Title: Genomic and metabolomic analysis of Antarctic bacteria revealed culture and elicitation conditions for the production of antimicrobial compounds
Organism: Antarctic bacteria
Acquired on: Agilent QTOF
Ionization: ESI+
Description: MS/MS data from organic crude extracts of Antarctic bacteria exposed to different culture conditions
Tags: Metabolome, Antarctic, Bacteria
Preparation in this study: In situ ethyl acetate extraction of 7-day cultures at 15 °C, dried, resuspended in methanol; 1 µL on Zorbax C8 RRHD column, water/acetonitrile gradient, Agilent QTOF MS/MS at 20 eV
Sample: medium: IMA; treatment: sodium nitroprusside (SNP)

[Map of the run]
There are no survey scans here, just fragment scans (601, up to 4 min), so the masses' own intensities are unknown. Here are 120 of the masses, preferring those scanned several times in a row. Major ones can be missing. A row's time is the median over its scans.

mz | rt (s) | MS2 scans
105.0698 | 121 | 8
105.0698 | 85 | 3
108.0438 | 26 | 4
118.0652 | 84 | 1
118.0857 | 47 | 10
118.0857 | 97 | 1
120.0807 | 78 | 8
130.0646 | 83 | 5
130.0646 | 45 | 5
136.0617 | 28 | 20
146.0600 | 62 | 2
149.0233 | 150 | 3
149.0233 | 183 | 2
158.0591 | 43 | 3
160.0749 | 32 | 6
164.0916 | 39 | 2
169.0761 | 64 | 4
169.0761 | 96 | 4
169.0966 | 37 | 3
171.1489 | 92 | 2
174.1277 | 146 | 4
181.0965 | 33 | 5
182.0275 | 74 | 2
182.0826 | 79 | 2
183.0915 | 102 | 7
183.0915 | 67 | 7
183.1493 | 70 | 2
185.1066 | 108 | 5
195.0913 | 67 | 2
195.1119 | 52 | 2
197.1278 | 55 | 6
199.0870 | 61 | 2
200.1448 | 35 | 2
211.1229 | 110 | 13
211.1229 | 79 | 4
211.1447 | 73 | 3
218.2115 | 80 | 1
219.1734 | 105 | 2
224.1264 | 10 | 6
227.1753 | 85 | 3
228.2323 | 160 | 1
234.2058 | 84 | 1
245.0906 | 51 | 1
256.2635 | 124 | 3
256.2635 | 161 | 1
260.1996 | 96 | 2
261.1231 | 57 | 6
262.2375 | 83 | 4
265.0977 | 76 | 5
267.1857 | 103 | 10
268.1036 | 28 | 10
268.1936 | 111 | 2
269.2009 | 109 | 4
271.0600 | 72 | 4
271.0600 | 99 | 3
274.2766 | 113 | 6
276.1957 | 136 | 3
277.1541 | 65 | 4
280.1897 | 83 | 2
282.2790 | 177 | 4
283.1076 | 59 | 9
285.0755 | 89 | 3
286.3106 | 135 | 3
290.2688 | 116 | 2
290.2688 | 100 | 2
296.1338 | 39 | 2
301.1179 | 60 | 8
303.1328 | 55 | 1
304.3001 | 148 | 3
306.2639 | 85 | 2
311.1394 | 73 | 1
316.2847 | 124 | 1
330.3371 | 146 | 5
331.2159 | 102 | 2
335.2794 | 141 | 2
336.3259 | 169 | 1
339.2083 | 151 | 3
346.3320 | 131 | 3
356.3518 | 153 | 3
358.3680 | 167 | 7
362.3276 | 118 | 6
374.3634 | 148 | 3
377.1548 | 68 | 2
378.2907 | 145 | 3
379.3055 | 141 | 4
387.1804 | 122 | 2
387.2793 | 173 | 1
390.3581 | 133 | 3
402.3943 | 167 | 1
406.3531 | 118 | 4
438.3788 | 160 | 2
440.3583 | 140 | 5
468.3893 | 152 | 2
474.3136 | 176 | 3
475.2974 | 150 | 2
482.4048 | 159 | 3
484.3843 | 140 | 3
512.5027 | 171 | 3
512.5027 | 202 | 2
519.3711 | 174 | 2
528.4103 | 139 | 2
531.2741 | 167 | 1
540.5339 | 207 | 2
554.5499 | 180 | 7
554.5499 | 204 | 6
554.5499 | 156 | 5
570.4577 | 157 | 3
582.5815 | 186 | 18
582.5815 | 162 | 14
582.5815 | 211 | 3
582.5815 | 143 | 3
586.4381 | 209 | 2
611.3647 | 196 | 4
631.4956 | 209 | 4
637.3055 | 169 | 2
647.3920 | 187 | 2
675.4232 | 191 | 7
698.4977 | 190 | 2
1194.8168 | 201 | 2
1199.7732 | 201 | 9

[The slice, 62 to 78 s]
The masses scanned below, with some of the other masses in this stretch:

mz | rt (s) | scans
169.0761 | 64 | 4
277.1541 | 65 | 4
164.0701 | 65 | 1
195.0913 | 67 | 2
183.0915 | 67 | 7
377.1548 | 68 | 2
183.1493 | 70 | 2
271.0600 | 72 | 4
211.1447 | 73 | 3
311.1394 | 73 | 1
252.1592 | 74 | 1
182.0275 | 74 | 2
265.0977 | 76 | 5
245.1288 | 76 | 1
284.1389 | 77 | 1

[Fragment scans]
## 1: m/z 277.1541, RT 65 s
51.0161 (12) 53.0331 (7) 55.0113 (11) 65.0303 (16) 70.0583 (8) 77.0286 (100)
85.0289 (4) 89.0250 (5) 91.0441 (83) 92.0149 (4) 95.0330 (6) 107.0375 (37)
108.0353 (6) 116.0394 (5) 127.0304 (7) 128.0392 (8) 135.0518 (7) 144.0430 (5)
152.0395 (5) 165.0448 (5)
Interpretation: Composition C15H21N2O3+; not identified further. This scan alone may not settle the call. Much of the strong signal is not assigned to this ion.

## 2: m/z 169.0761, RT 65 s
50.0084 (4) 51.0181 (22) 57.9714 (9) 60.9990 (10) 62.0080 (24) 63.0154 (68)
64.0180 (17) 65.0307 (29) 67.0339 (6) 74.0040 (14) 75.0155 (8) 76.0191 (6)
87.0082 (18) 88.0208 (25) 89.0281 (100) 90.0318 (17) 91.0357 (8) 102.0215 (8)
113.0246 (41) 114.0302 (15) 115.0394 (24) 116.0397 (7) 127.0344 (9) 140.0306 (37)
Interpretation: Composition C11H9N2+; not identified further. This scan alone may not settle the call. Much of the strong signal is not assigned to this ion.

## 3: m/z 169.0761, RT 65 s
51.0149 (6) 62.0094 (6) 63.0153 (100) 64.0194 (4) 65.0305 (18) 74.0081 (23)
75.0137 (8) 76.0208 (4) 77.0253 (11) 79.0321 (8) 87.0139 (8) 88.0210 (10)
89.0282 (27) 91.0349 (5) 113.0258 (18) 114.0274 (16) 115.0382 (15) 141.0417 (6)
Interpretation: Composition C11H9N2+; not identified further. This scan alone may not settle the call. Much of the strong signal is not assigned to this ion.

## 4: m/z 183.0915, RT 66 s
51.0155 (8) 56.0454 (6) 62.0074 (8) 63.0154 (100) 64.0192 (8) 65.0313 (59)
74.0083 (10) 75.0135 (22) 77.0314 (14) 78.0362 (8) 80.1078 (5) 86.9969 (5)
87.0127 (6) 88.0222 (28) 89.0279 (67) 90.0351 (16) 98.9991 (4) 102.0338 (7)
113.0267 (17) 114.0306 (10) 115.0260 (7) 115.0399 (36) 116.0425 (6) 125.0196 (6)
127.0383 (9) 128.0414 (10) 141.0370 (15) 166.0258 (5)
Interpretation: Tentative composition C12H11N2+. This scan alone may not settle the call. Much of the strong signal is not assigned to this ion.

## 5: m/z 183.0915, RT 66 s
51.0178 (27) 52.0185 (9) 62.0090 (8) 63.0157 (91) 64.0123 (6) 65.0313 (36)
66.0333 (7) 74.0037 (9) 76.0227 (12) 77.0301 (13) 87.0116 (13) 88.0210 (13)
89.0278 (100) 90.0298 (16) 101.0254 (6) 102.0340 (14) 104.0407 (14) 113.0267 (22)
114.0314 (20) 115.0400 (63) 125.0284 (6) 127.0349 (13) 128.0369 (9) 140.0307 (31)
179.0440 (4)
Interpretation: Tentative composition C12H11N2+. This scan alone may not settle the call. Much of the strong signal is not assigned to this ion.

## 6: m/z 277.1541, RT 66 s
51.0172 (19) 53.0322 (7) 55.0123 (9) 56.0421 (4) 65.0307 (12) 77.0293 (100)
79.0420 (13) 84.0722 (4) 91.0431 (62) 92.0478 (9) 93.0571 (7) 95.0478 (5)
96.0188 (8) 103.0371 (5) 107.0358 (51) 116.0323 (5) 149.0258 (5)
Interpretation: Composition C15H21N2O3+; not identified further. This scan alone may not settle the call. Much of the strong signal is not assigned to this ion.

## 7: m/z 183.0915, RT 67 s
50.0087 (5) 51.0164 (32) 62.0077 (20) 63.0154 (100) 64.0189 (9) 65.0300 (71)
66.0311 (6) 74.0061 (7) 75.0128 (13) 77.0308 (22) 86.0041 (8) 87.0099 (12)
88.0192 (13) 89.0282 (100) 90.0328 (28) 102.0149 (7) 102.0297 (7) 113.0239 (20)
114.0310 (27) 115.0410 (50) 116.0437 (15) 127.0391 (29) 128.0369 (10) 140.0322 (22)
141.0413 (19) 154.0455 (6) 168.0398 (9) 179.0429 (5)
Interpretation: Tentative composition C12H11N2+. This scan alone may not settle the call. Much of the strong signal is not assigned to this ion.

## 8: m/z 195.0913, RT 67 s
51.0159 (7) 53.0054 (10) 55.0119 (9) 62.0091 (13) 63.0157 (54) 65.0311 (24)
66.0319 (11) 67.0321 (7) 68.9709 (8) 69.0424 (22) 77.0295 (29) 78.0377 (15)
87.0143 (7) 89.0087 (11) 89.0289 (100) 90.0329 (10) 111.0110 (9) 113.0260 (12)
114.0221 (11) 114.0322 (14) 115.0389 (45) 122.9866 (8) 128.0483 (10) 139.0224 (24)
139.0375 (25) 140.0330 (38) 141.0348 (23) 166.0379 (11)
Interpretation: Composition C13H11N2+; not identified further. This scan alone may not settle the call. Much of the strong signal is not assigned to this ion.

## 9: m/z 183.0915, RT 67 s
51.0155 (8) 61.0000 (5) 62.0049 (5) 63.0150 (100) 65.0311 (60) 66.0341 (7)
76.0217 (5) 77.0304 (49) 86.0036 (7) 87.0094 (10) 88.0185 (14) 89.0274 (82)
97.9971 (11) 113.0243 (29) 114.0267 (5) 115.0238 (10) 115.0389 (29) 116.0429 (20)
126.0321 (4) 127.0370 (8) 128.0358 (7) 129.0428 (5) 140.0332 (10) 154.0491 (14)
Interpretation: Tentative composition C12H11N2+. This scan alone may not settle the call. Much of the strong signal is not assigned to this ion.

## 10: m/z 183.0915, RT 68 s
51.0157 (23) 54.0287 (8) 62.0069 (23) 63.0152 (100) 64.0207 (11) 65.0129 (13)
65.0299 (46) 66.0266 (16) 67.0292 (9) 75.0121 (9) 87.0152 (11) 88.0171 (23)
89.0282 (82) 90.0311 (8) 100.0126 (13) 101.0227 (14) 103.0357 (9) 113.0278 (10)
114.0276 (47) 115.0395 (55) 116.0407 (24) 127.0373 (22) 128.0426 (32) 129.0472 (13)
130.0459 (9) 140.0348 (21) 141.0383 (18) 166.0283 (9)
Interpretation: Tentative composition C12H11N2+. This scan alone may not settle the call. Much of the strong signal is not assigned to this ion.

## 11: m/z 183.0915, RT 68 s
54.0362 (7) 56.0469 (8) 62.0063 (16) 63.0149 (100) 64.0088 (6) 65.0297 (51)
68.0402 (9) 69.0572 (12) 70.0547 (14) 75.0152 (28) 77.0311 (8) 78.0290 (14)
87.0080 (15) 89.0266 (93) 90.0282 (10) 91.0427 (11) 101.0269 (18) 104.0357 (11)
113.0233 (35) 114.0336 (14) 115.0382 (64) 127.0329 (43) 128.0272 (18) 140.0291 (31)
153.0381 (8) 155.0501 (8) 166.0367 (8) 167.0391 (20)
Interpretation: Tentative composition C12H11N2+. This scan alone may not settle the call. Much of the strong signal is not assigned to this ion.

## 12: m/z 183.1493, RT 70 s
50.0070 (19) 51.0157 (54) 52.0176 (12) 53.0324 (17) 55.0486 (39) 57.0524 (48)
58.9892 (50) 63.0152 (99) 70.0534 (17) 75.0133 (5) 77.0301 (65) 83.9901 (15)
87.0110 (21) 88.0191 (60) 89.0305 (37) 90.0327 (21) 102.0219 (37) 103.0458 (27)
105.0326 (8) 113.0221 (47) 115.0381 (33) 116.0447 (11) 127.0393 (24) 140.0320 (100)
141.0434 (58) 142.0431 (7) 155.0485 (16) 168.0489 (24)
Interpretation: Tentative composition C10H19N2O+. This scan alone may not settle the call. Much of the strong signal is not assigned to this ion.

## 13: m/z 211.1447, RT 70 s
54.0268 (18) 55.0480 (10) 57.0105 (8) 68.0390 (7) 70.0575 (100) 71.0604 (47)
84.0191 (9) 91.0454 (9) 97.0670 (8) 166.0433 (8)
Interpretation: Tentative composition C11H19N2O2+. This scan alone may not settle the call. Much of the strong signal is not assigned to this ion.

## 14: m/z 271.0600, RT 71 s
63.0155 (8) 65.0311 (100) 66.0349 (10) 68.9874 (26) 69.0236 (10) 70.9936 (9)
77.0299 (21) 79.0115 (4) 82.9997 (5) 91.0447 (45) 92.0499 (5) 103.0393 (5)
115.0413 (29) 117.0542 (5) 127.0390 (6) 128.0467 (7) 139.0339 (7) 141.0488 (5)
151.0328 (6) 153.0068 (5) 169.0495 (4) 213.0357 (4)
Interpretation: Composition C15H11O5+; not identified further. This scan alone may not settle the call. Much of the strong signal is not assigned to this ion.

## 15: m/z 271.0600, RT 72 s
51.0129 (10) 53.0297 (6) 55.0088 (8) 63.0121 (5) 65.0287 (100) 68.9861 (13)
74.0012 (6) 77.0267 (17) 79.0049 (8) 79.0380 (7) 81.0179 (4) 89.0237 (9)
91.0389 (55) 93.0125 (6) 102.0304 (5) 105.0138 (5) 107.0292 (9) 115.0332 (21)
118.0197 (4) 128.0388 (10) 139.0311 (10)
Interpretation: Composition C15H11O5+; not identified further. This scan alone may not settle the call. Much of the strong signal is not assigned to this ion.

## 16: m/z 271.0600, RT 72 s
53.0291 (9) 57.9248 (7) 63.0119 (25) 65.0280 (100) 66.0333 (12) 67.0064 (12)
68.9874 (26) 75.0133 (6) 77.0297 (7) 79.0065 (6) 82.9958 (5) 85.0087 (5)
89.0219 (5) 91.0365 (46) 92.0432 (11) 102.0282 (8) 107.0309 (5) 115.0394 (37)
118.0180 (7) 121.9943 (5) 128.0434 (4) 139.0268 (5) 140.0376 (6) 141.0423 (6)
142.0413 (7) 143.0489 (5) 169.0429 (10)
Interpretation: Tentative composition C15H11O5+. This scan alone may not settle the call. Much of the strong signal is not assigned to this ion.

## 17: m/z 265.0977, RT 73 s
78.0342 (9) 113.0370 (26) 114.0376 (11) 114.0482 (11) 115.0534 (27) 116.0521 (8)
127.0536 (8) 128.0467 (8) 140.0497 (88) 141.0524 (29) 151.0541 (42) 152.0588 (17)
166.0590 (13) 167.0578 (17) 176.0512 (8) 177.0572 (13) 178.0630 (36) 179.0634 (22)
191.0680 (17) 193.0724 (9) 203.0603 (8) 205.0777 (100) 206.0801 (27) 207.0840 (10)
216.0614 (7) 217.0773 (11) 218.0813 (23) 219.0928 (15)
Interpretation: Ion C16H13N2O2+, likely [M+H]+ of C16H12N2O2; structure open.
Ranked candidates for C16H12N2O2 [M+H]+:
22% Perlolyrine, OCc1ccc(-c2nccc3c2[nH]c2ccccc23)o1
7% 2-(1H-indolizino[8,7-b]indol-2-yl)acetic acid, O=C(O)CC1=Cn2ccc3c4ccccc4nc-3c2C1
3% [2-(9H-pyrido[3,4-b]indol-1-yl)furan-3-yl]methanol, OCc1ccoc1-c1nccc2c1[nH]c1ccccc12
68% other
Annotated peaks:
m/z 78.0342 C5H4N+
m/z 113.0370 C9H5+
m/z 115.0534 C9H7+
m/z 127.0536 C10H7+
m/z 140.0497 C10H6N+
m/z 151.0541 C12H7+
m/z 178.0630 C13H8N+ (loss of C3H5NO2)
m/z 217.0773 C15H9N2+ (loss of CH4O2)
m/z 219.0928 C15H11N2+ (loss of CH2O2)

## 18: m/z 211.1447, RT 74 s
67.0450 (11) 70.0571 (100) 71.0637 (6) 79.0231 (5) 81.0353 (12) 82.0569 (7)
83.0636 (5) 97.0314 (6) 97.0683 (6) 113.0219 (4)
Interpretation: Tentative composition C11H19N2O2+. This scan alone may not settle the call. Much of the strong signal is not assigned to this ion.

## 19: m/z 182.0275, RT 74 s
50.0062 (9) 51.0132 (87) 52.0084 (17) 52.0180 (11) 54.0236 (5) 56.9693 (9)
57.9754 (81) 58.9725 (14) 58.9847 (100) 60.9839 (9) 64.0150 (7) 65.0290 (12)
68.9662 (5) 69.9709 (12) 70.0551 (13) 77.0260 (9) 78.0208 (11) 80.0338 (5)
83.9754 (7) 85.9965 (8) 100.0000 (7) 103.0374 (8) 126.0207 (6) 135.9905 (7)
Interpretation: Tentative composition C8H8NO2S+. This scan alone may not settle the call.

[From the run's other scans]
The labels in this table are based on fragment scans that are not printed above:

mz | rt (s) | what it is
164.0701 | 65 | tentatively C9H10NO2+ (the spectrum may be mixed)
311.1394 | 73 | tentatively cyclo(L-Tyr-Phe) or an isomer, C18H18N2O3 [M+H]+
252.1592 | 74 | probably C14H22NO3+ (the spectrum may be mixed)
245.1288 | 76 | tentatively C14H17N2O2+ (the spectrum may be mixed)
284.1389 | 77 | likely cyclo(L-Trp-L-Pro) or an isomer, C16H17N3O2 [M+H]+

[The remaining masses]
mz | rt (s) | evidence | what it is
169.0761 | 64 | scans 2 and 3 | probably C11H9N2+ (the spectrum may be mixed)
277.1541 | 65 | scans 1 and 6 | probably C15H21N2O3+ (the spectrum may be mixed)
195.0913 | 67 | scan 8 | probably C13H11N2+ (the spectrum may be mixed)
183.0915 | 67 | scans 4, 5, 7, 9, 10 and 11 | tentatively C12H11N2+ (the spectrum may be mixed)
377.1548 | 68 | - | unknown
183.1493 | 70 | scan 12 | tentatively C10H19N2O+ (the spectrum may be mixed)
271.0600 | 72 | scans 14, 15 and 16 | probably C15H11O5+ (the spectrum may be mixed)
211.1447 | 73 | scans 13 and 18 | tentatively C11H19N2O2+ (the spectrum may be mixed)
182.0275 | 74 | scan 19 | tentatively C8H8NO2S+
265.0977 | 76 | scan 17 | probably C16H12N2O2 [M+H]+